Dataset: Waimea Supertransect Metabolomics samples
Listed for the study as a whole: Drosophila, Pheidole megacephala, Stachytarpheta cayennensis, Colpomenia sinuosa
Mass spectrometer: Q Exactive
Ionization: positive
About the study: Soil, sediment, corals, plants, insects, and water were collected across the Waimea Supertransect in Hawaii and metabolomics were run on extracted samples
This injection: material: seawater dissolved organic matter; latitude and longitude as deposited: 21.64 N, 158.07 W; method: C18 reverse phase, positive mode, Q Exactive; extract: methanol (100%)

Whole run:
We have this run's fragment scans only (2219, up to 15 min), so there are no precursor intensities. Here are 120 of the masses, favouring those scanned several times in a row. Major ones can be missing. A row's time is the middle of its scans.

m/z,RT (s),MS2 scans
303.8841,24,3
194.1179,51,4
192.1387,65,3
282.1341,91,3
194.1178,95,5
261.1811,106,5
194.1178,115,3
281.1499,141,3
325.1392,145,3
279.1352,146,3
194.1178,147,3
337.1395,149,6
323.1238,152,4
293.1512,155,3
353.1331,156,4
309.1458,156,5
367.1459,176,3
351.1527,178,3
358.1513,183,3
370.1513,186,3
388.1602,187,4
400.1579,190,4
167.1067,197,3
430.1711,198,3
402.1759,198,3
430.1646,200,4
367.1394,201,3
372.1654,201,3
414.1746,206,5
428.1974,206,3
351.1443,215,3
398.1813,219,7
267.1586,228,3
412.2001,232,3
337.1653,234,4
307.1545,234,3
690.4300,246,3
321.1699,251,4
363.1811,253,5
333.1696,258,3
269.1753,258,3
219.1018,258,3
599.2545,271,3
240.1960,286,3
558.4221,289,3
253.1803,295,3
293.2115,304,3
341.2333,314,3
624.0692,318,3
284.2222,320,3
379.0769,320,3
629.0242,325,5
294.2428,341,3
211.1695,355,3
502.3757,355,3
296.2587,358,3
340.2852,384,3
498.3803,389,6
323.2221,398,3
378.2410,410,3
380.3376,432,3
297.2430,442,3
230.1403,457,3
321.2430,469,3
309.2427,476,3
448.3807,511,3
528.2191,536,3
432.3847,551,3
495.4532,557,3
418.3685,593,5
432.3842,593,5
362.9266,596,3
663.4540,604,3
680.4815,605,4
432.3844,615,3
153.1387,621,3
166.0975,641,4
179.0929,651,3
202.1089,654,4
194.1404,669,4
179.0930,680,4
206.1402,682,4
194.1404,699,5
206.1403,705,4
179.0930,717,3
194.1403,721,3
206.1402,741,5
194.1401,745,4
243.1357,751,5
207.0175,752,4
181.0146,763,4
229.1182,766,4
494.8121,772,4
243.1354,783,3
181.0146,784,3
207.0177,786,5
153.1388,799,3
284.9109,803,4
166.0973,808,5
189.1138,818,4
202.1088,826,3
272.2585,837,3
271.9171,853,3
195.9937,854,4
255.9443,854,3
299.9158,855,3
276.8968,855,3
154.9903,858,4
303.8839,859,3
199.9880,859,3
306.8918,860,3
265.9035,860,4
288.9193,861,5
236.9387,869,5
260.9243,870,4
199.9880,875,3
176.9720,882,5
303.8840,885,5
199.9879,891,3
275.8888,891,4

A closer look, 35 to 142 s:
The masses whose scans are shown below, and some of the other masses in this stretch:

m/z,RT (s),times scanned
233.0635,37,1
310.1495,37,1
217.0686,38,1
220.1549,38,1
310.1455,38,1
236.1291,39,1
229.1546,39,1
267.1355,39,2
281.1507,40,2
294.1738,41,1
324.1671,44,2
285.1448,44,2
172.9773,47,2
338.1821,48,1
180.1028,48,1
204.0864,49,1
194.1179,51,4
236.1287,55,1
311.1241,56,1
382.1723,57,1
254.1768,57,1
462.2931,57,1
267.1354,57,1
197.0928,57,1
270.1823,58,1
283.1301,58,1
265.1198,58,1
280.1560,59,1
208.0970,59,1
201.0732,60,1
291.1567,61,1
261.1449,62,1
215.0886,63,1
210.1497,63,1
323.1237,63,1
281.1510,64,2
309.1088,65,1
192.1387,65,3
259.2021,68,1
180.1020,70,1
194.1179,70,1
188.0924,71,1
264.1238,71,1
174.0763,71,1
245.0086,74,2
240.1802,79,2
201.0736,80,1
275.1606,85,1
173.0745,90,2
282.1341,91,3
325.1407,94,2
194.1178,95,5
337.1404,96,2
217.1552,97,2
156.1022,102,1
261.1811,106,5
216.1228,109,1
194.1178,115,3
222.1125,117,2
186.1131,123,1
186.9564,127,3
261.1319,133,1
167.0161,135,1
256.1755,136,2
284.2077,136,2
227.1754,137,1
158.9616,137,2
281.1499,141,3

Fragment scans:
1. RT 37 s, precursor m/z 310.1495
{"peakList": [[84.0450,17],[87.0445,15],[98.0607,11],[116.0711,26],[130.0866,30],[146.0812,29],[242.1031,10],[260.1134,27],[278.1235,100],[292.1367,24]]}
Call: Composition C12H24NO8+; not identified further. (p = 1.00). Likely class: Organooxygen compounds.
Fragment ions:
- 84.0450 C4H6NO+
- 87.0445 C4H7O2+
- 98.0607 C5H8NO+
- 116.0711 C5H10NO2+
- 130.0866 C6H12NO2+
- 146.0812 C6H12NO3+
- 242.1031 C11H16NO5+
- 260.1134 C11H18NO6+
- 278.1235 C11H20NO7+ (CH4O lost)

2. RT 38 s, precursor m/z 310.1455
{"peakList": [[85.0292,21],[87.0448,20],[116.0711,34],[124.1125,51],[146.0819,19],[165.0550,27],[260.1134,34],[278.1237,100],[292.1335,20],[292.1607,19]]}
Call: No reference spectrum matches. Formula: undetermined. Fragments with one fitting formula: 146.0819 C6H12NO3+, 116.0711 C5H10NO2+, 87.0448 C4H7O2+, 85.0292 C4H5O2+.

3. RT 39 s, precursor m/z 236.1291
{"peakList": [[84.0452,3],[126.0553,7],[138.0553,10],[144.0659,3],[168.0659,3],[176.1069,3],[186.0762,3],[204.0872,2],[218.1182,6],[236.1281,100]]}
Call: Composition C13H18NO3+; not identified further. (p = 0.99).
Fragment ions:
- 84.0452 C4H6NO+
- 126.0553 C6H8NO2+
- 138.0553 C7H8NO2+ (C6H10O lost)
- 144.0659 C6H10NO3+ (C7H8 lost)
- 168.0659 C8H10NO3+ (C5H8 lost)
- 176.1069 C11H14NO+ (C2H4O2 lost)
- 218.1182 C13H16NO2+ (H2O lost)
- 236.1281 C13H18NO3+ (precursor)

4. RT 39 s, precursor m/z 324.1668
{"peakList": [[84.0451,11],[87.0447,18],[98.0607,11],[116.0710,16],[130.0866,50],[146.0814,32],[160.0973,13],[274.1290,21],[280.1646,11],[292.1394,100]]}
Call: Ion C13H26NO8+, likely [M+H]+ of C13H25NO8; structure open. (p = 0.95). Likely class: Organooxygen compounds.
Fragment ions:
- 84.0451 C4H6NO+
- 87.0447 C4H7O2+
- 98.0607 C5H8NO+
- 116.0710 C5H10NO2+
- 130.0866 C6H12NO2+
- 146.0814 C6H12NO3+
- 160.0973 C7H14NO3+
- 274.1290 C12H20NO6+
- 292.1394 C12H22NO7+ (CH4O lost)

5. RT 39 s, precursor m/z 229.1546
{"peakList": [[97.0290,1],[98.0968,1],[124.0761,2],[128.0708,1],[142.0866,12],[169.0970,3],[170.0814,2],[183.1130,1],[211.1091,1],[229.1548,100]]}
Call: Composition C11H21N2O3+; not identified further. (p = 0.97).
Fragment ions:
- 97.0290 C5H5O2+
- 98.0968 C6H12N+
- 124.0761 C7H10NO+
- 128.0708 C6H10NO2+
- 142.0866 C7H12NO2+ (C4H9NO lost)
- 169.0970 C8H13N2O2+ (C3H8O lost)
- 170.0814 C8H12NO3+ (C3H9N lost)
- 183.1130 C9H15N2O2+ (C2H6O lost)
- 229.1548 C11H21N2O3+ (precursor)

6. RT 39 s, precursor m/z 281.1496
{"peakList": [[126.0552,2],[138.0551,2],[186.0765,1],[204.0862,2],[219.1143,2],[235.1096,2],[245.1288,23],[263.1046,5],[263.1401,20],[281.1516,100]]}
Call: Tentative composition C14H21N2O4+. (p = 0.76).
Fragment ions:
- 126.0552 C6H8NO2+
- 138.0551 C7H8NO2+
- 186.0765 C8H12NO4+ (C6H9N lost)
- 219.1143 C12H15N2O2+ (C2H6O2 lost)
- 235.1096 C12H15N2O3+ (C2H6O lost)
- 245.1288 C14H17N2O2+ (2 H2O lost)
- 263.1401 C14H19N2O3+ (H2O lost)
- 281.1516 C14H21N2O4+ (precursor)

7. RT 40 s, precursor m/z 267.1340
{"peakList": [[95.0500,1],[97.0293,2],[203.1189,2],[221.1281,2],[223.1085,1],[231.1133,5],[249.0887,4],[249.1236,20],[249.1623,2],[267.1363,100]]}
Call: Composition C13H19N2O4+; not identified further. (p = 0.90).
Fragment ions:
- 95.0500 C6H7O+
- 97.0293 C5H5O2+
- 203.1189 C12H15N2O+ (CH2O2 + H2O lost)
- 223.1085 C11H15N2O3+ (C2H4O lost)
- 231.1133 C13H15N2O2+ (2 H2O lost)
- 249.1236 C13H17N2O3+ (H2O lost)
- 267.1363 C13H19N2O4+ (precursor)

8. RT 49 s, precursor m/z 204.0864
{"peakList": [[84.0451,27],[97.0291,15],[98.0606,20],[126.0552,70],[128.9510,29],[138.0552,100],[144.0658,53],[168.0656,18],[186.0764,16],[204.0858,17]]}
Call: Composition C8H14NO5+; not identified further. (p = 1.00).
Fragment ions:
- 84.0451 C4H6NO+
- 97.0291 C5H5O2+
- 98.0606 C5H8NO+
- 126.0552 C6H8NO2+ (C2H6O3 lost)
- 138.0552 C7H8NO2+
- 144.0658 C6H10NO3+ (C2H4O2 lost)
- 168.0656 C8H10NO3+ (2 H2O lost)
- 186.0764 C8H12NO4+ (H2O lost)
- 204.0858 C8H14NO5+ (precursor)

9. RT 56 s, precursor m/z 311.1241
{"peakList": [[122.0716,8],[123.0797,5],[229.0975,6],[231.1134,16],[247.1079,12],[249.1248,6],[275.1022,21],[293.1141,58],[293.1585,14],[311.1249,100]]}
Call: Ion C14H19N2O6+, likely [M+H]+ of C14H18N2O6; structure open. (p = 0.90).
Fragment ions:
- 229.0975 C13H13N2O2+
- 231.1134 C13H15N2O2+ (CH4O4 lost)
- 247.1079 C13H15N2O3+ (CH2O2 + H2O lost)
- 249.1248 C13H17N2O3+ (CH2O3 lost)
- 293.1141 C14H17N2O5+ (H2O lost)
- 311.1249 C14H19N2O6+ (precursor)
Possible structures for C14H18N2O6 [M+H]+ (probability):
- O=C(O)CCCNC1=CC(=O)C(NCCCC(=O)O)=CC1=O: 0.14
- O=C(O)CCCCNC=CC1=CC(C(=O)O)=NC(C(=O)O)C1 (in silico): 0.06
- not listed: 0.80

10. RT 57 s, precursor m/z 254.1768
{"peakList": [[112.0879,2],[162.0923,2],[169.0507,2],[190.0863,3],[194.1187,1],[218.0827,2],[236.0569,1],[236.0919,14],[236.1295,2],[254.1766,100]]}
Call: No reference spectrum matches. Formula: undetermined.

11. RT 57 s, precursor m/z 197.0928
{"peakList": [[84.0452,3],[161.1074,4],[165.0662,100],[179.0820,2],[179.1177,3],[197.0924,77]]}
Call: Composition C9H13N2O3+; not identified further. (p = 0.99).
Fragment ions:
- 165.0662 C8H9N2O2+ (CH4O lost)
- 197.0924 C9H13N2O3+ (precursor)

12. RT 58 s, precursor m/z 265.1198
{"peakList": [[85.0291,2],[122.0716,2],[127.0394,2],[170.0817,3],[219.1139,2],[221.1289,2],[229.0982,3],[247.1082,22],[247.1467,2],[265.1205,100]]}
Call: Composition C13H17N2O4+; not identified further. (p = 1.00).
Fragment ions:
- 85.0291 C4H5O2+
- 127.0394 C6H7O3+
- 170.0817 C8H12NO3+ (C5H5NO lost)
- 219.1139 C12H15N2O2+ (CH2O2 lost)
- 221.1289 C12H17N2O2+ (CO2 lost)
- 229.0982 C13H13N2O2+ (2 H2O lost)
- 247.1082 C13H15N2O3+ (H2O lost)
- 265.1205 C13H17N2O4+ (precursor)

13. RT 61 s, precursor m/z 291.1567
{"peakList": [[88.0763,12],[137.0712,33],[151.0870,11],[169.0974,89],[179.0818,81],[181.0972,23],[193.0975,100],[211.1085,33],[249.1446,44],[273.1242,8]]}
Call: Ion C12H23N2O6+, likely [M+H]+ of C12H22N2O6; structure open. (p = 0.96).
Fragment ions:
- 88.0763 C4H10NO+
- 137.0712 C7H9N2O+
- 151.0870 C8H11N2O+
- 169.0974 C8H13N2O2+
- 179.0818 C9H11N2O2+
- 181.0972 C9H13N2O2+
- 193.0975 C10H13N2O2+
- 211.1085 C10H15N2O3+
- 249.1446 C10H21N2O5+ (C2H2O lost)

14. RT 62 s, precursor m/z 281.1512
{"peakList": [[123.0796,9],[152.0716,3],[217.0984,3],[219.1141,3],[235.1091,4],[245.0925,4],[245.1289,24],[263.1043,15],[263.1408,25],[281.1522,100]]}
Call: Composition C14H21N2O4+; not identified further. (p = 0.95).
Fragment ions:
- 152.0716 C8H10NO2+
- 217.0984 C12H13N2O2+
- 219.1141 C12H15N2O2+ (C2H6O2 lost)
- 235.1091 C12H15N2O3+ (C2H6O lost)
- 245.1289 C14H17N2O2+ (2 H2O lost)
- 263.1408 C14H19N2O3+ (H2O lost)
- 281.1522 C14H21N2O4+ (precursor)

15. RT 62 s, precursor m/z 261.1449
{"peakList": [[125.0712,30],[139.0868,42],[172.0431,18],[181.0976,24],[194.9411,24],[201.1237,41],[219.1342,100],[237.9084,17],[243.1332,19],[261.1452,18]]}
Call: Composition C11H21N2O5+; not identified further. (p = 0.98).
Fragment ions:
- 125.0712 C6H9N2O+
- 139.0868 C7H11N2O+
- 181.0976 C9H13N2O2+
- 201.1237 C9H17N2O3+ (C2H4O2 lost)
- 219.1342 C9H19N2O4+ (C2H2O lost)
- 261.1452 C11H21N2O5+ (precursor)

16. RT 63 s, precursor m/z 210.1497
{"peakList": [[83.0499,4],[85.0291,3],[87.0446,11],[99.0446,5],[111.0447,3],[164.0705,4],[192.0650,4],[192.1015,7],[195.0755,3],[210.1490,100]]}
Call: Composition C12H20NO2+; not identified further. (p = 0.99).
Fragment ions:
- 83.0499 C5H7O+
- 85.0291 C4H5O2+
- 87.0446 C4H7O2+
- 99.0446 C5H7O2+
- 111.0447 C6H7O2+ (C6H13N lost)
- 210.1490 C12H20NO2+ (precursor)

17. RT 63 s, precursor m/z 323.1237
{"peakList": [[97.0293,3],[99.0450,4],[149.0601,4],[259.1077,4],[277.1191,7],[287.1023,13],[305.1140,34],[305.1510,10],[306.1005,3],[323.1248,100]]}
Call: Composition C15H19N2O6+; not identified further. (p = 0.93).
Fragment ions:
- 97.0293 C5H5O2+
- 99.0450 C5H7O2+
- 149.0601 C9H9O2+
- 277.1191 C14H17N2O4+ (CH2O2 lost)
- 305.1140 C15H17N2O5+ (H2O lost)
- 323.1248 C15H19N2O6+ (precursor)

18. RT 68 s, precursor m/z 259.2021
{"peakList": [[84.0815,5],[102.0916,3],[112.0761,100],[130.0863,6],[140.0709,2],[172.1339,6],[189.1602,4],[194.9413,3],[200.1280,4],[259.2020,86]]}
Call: Composition C13H27N2O3+; not identified further. (p = 0.98).
Fragment ions:
- 84.0815 C5H10N+
- 112.0761 C6H10NO+
- 130.0863 C6H12NO2+
- 172.1339 C9H18NO2+ (C4H9NO lost)
- 200.1280 C10H18NO3+ (C3H9N lost)
- 259.2020 C13H27N2O3+ (precursor)

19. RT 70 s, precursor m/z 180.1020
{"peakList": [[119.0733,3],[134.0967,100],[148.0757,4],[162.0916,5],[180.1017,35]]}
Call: Ion C10H14NO2+, likely [M+H]+ of C10H13NO2; structure open. (p = 0.94).
Fragment ions:
- 134.0967 C9H12N+ (CH2O2 lost)
- 148.0757 C9H10NO+ (CH4O lost)
- 162.0916 C10H12NO+ (H2O lost)
- 180.1017 C10H14NO2+ (precursor)
Possible structures for C10H13NO2 [M+H]+ (probability):
- N-Methylphenylalanine, CNC(Cc1ccccc1)C(=O)O: 0.06
- fusaric acid, CCCCc1ccc(C(=O)O)nc1: 0.04
- not listed: 0.90

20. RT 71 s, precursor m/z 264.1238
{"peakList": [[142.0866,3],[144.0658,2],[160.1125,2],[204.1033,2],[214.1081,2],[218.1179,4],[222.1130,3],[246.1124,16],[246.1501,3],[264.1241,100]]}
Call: Composition C14H18NO4+; not identified further. (p = 1.00).
Fragment ions:
- 142.0866 C7H12NO2+
- 144.0658 C6H10NO3+
- 160.1125 C11H14N+
- 204.1033 C12H14NO2+ (C2H4O2 lost)
- 214.1081 C10H16NO4+ (C4H2 lost)
- 218.1179 C13H16NO2+ (CH2O2 lost)
- 222.1130 C12H16NO3+ (C2H2O lost)
- 264.1241 C14H18NO4+ (precursor)

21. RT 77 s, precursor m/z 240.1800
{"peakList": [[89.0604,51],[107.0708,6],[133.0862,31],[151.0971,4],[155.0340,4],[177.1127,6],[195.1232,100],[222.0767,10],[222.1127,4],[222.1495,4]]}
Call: Ion C10H26NO5+, likely [M+NH4]+ of C10H22O5; structure open. (p = 0.93). Likely class: Organooxygen compounds.
Fragment ions:
- 89.0604 C4H9O2+
- 107.0708 C4H11O3+
- 151.0971 C6H15O4+ (C4H11NO lost)
- 177.1127 C8H17O4+
- 195.1232 C8H19O5+ (C2H7N lost)
Possible structures for C10H22O5 [M+NH4]+ (probability):
- 3,6,9,12-Tetraoxatetradecan-1-ol, CCOCCOCCOCCOCCO: 0.43
- not listed: 0.57

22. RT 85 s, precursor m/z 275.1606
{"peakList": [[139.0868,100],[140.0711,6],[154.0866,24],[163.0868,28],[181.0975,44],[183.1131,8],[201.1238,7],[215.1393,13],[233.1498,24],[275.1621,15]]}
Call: Composition C12H23N2O5+; not identified further. (p = 0.95).
Fragment ions:
- 139.0868 C7H11N2O+
- 140.0711 C7H10NO2+
- 154.0866 C8H12NO2+
- 163.0868 C9H11N2O+
- 181.0975 C9H13N2O2+
- 183.1131 C9H15N2O2+ (C3H8O3 lost)
- 201.1238 C9H17N2O3+ (C3H6O2 lost)
- 215.1393 C10H19N2O3+ (C2H4O2 lost)
- 233.1498 C10H21N2O4+ (C2H2O lost)
- 275.1621 C12H23N2O5+ (precursor)

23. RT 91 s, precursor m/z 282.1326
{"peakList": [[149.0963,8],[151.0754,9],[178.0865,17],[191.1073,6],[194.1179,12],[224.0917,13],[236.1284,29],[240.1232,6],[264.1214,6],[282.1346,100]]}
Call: Ion C14H20NO5+, likely [M+H]+ of C14H19NO5; structure open. (p = 0.94). Likely class: Carboxylic acids and derivatives.
Fragment ions:
- 149.0963 C10H13O+
- 151.0754 C9H11O2+
- 178.0865 C10H12NO2+
- 191.1073 C12H15O2+ (C2H5NO3 lost)
- 194.1179 C11H16NO2+ (C3H4O3 lost)
- 236.1284 C13H18NO3+ (CH2O2 lost)
- 240.1232 C12H18NO4+ (C2H2O lost)
- 282.1346 C14H20NO5+ (precursor)
Possible structures for C14H19NO5 [M+H]+ (probability):
- CC(=O)C=CC=C(C)C1CNC(C(=O)O)C1CC(=O)O (in silico): 0.22
- not listed: 0.78

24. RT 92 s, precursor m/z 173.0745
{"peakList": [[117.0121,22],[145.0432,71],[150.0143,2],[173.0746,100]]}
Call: Ion C7H13N2OS+, likely [M+H]+ of C7H12N2OS; structure open. (p = 0.94).
Fragment ions:
- 117.0121 C3H5N2OS+ (C4H8 lost)
- 145.0432 C5H9N2OS+ (C2H4 lost)
- 173.0746 C7H13N2OS+ (precursor)

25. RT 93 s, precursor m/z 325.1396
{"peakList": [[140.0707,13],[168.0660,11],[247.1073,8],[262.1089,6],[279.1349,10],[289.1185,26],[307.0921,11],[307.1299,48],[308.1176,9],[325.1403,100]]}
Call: Ion C15H21N2O6+, likely [M+H]+ of C15H20N2O6; structure open. (p = 0.84).
Fragment ions:
- 140.0707 C7H10NO2+
- 168.0660 C8H10NO3+
- 262.1089 C14H16NO4+ (CH5NO2 lost)
- 279.1349 C14H19N2O4+ (CH2O2 lost)
- 289.1185 C15H17N2O4+ (2 H2O lost)
- 307.1299 C15H19N2O5+ (H2O lost)
- 325.1403 C15H21N2O6+ (precursor)

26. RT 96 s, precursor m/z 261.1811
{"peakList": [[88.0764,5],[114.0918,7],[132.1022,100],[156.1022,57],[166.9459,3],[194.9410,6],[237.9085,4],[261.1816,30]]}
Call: Composition C12H25N2O4+; not identified further. (p = 0.99).
Fragment ions:
- 88.0764 C4H10NO+
- 114.0918 C6H12NO+
- 132.1022 C6H14NO2+
- 156.1022 C8H14NO2+
- 261.1816 C12H25N2O4+ (precursor)

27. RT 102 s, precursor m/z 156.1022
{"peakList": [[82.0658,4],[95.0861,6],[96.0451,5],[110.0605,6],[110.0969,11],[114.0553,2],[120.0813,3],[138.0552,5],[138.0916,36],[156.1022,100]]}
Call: Composition C8H14NO2+; not identified further. (p = 1.00).
Fragment ions:
- 82.0658 C5H8N+ (C3H6O2 lost)
- 95.0861 C7H11+ (CH3NO2 lost)
- 96.0451 C5H6NO+ (C3H8O lost)
- 110.0605 C6H8NO+ (C2H6O lost)
- 110.0969 C7H12N+ (CH2O2 lost)
- 114.0553 C5H8NO2+ (C3H6 lost)
- 120.0813 C8H10N+ (2 H2O lost)
- 138.0916 C8H12NO+ (H2O lost)
- 156.1022 C8H14NO2+ (precursor)

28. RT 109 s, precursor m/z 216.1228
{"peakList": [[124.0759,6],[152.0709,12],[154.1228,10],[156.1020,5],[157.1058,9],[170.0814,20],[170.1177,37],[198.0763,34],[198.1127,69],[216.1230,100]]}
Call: Ion C10H18NO4+, likely [M+H]+ of C10H17NO4; structure open. (p = 0.89).
Fragment ions:
- 124.0759 C7H10NO+ (C3H8O3 lost)
- 152.0709 C8H10NO2+
- 154.1228 C9H16NO+ (CH2O3 lost)
- 156.1020 C8H14NO2+ (C2H4O2 lost)
- 170.0814 C8H12NO3+ (C2H6O lost)
- 170.1177 C9H16NO2+ (CH2O2 lost)
- 198.1127 C10H16NO3+ (H2O lost)
- 216.1230 C10H18NO4+ (precursor)

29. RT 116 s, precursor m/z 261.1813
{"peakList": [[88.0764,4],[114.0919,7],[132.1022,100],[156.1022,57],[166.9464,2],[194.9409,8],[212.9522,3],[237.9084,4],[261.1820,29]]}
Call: Composition C12H25N2O4+; not identified further. (p = 0.99).
Fragment ions:
- 114.0919 C6H12NO+
- 132.1022 C6H14NO2+
- 156.1022 C8H14NO2+
- 261.1820 C12H25N2O4+ (precursor)

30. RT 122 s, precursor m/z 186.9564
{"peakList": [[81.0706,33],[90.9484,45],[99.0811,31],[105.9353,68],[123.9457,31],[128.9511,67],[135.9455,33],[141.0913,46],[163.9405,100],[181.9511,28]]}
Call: Likely inorganic or metal-containing ion. (p = 0.80)

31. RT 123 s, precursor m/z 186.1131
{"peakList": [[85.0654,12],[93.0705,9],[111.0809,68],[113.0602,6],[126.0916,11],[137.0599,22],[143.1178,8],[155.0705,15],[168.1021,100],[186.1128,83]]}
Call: Composition C9H16NO3+; not identified further. (p = 1.00).
Fragment ions:
- 85.0654 C5H9O+
- 93.0705 C7H9+ (C2H7NO3 lost)
- 111.0809 C7H11O+ (C2H5NO2 lost)
- 113.0602 C6H9O2+ (C3H7NO lost)
- 126.0916 C7H12NO+ (C2H4O2 lost)
- 137.0599 C8H9O2+
- 155.0705 C8H11O3+ (CH5N lost)
- 168.1021 C9H14NO2+ (H2O lost)
- 186.1128 C9H16NO3+ (precursor)

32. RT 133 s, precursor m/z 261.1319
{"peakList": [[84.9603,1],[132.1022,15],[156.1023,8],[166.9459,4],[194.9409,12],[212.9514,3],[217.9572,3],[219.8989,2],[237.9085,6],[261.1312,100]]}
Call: Composition C10H22NaO6+; not identified further. This ion alone may not settle the call.

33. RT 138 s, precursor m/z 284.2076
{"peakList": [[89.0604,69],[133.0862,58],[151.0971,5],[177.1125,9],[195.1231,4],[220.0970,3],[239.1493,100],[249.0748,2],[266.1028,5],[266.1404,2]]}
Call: Tentatively 3,6,9,12,15-Pentaoxaheptadecan-1-ol, CCOCCOCCOCCOCCOCCO (C12H26O6, [M+NH4]+). (p = 0.54). Likely class: Organooxygen compounds.
Fragment ions:
- 89.0604 C4H9O2+
- 133.0862 C6H13O3+
- 151.0971 C6H15O4+
- 195.1231 C8H19O5+ (C4H11NO lost)
- 239.1493 C10H23O6+ (C2H7N lost)
Possible structures for C12H26O6 [M+NH4]+ (probability):
- 3,6,9,12,15-Pentaoxaheptadecan-1-ol, CCOCCOCCOCCOCCOCCO: 0.54
- not listed: 0.46

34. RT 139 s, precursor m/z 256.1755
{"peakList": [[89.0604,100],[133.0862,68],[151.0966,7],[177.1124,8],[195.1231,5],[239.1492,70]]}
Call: pentaethylene glycol, OCCOCCOCCOCCOCCO; C10H22O6, [M+NH4]+. No standard was run. (p = 0.91). Likely class: Organooxygen compounds.
Fragment ions:
- 89.0604 C4H9O2+ (piece *CCOCCO)
- 133.0862 C6H13O3+ (piece *CCOCCOCCO)
- 151.0966 C6H15O4+ (piece *OCCOCCOCCO)
- 177.1124 C8H17O4+ (piece *CCOCCOCCOCCO)
- 195.1231 C8H19O5+ (piece *OCCOCCOCCOCCO)
- 239.1492 C10H23O6+ (NH3 lost)
Possible structures for C10H22O6 [M+NH4]+ (probability):
- pentaethylene glycol, OCCOCCOCCOCCOCCO: 0.91
- not listed: 0.09

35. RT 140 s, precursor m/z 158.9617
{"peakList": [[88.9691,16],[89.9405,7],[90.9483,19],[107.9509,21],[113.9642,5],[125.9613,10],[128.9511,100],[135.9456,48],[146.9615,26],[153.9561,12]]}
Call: Likely salt cluster ion. (p = 0.80)

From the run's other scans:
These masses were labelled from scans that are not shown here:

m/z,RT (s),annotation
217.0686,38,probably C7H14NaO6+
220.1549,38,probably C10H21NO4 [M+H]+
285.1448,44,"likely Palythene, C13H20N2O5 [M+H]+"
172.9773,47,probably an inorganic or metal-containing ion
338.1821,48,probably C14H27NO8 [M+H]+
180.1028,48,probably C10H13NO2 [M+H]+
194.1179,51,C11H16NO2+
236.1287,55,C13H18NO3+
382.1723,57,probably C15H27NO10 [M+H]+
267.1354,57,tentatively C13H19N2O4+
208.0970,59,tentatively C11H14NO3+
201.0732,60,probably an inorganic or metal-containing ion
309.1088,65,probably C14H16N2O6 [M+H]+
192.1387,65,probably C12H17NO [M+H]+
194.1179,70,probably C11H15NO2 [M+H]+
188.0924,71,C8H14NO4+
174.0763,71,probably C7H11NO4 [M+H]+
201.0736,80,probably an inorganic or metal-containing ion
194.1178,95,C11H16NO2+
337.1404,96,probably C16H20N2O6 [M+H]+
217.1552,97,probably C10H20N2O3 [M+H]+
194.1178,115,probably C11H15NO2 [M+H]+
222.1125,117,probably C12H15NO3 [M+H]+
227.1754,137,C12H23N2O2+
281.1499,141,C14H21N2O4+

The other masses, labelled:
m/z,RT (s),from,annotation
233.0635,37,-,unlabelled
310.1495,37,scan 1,C12H24NO8+
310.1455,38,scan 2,unlabelled
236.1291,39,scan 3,C13H18NO3+
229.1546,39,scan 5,C11H21N2O3+
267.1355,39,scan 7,C13H19N2O4+
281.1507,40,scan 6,tentatively C14H21N2O4+
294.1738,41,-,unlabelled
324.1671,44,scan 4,probably C13H25NO8 [M+H]+
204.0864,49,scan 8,C8H14NO5+
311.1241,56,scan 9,probably C14H18N2O6 [M+H]+
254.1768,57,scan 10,unlabelled
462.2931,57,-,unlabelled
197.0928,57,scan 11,C9H13N2O3+
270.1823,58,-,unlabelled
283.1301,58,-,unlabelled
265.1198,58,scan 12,C13H17N2O4+
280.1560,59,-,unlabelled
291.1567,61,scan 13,probably C12H22N2O6 [M+H]+
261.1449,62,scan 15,C11H21N2O5+
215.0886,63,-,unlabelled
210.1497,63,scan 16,C12H20NO2+
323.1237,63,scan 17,C15H19N2O6+
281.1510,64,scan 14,C14H21N2O4+
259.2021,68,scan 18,C13H27N2O3+
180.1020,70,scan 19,probably C10H13NO2 [M+H]+
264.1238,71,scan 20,C14H18NO4+
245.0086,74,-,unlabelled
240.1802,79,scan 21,probably C10H22O5 [M+NH4]+
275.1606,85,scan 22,C12H23N2O5+
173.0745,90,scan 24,probably C7H12N2OS [M+H]+
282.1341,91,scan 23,probably C14H19NO5 [M+H]+
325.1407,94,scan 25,probably C15H20N2O6 [M+H]+
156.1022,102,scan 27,C8H14NO2+
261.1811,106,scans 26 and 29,C12H25N2O4+
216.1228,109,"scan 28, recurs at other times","probably C10H17NO4 [M+H]+ (perhaps background, or a peak's tail)"
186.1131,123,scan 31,C9H16NO3+
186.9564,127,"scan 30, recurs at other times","probably an inorganic or metal-containing ion (perhaps background, or a peak's tail)"
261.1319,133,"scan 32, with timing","probably [M+Na]+ of the molecule that gives 256.1755 (pentaethylene glycol), usually a lab contaminant"
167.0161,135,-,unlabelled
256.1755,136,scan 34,"pentaethylene glycol, C10H22O6 [M+NH4]+, usually a lab contaminant"
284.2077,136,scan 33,"tentatively 3,6,9,12,15-Pentaoxaheptadecan-1-ol, C12H26O6 [M+NH4]+, usually a lab contaminant"
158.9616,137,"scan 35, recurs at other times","probably a salt cluster ion (perhaps background, or a peak's tail)"

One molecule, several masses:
- At 136 s, 2 masses probably come from one molecule, pentaethylene glycol (C10H22O6), usually a lab contaminant: 256.1755 [M+NH4]+ and 261.1319 [M+Na]+.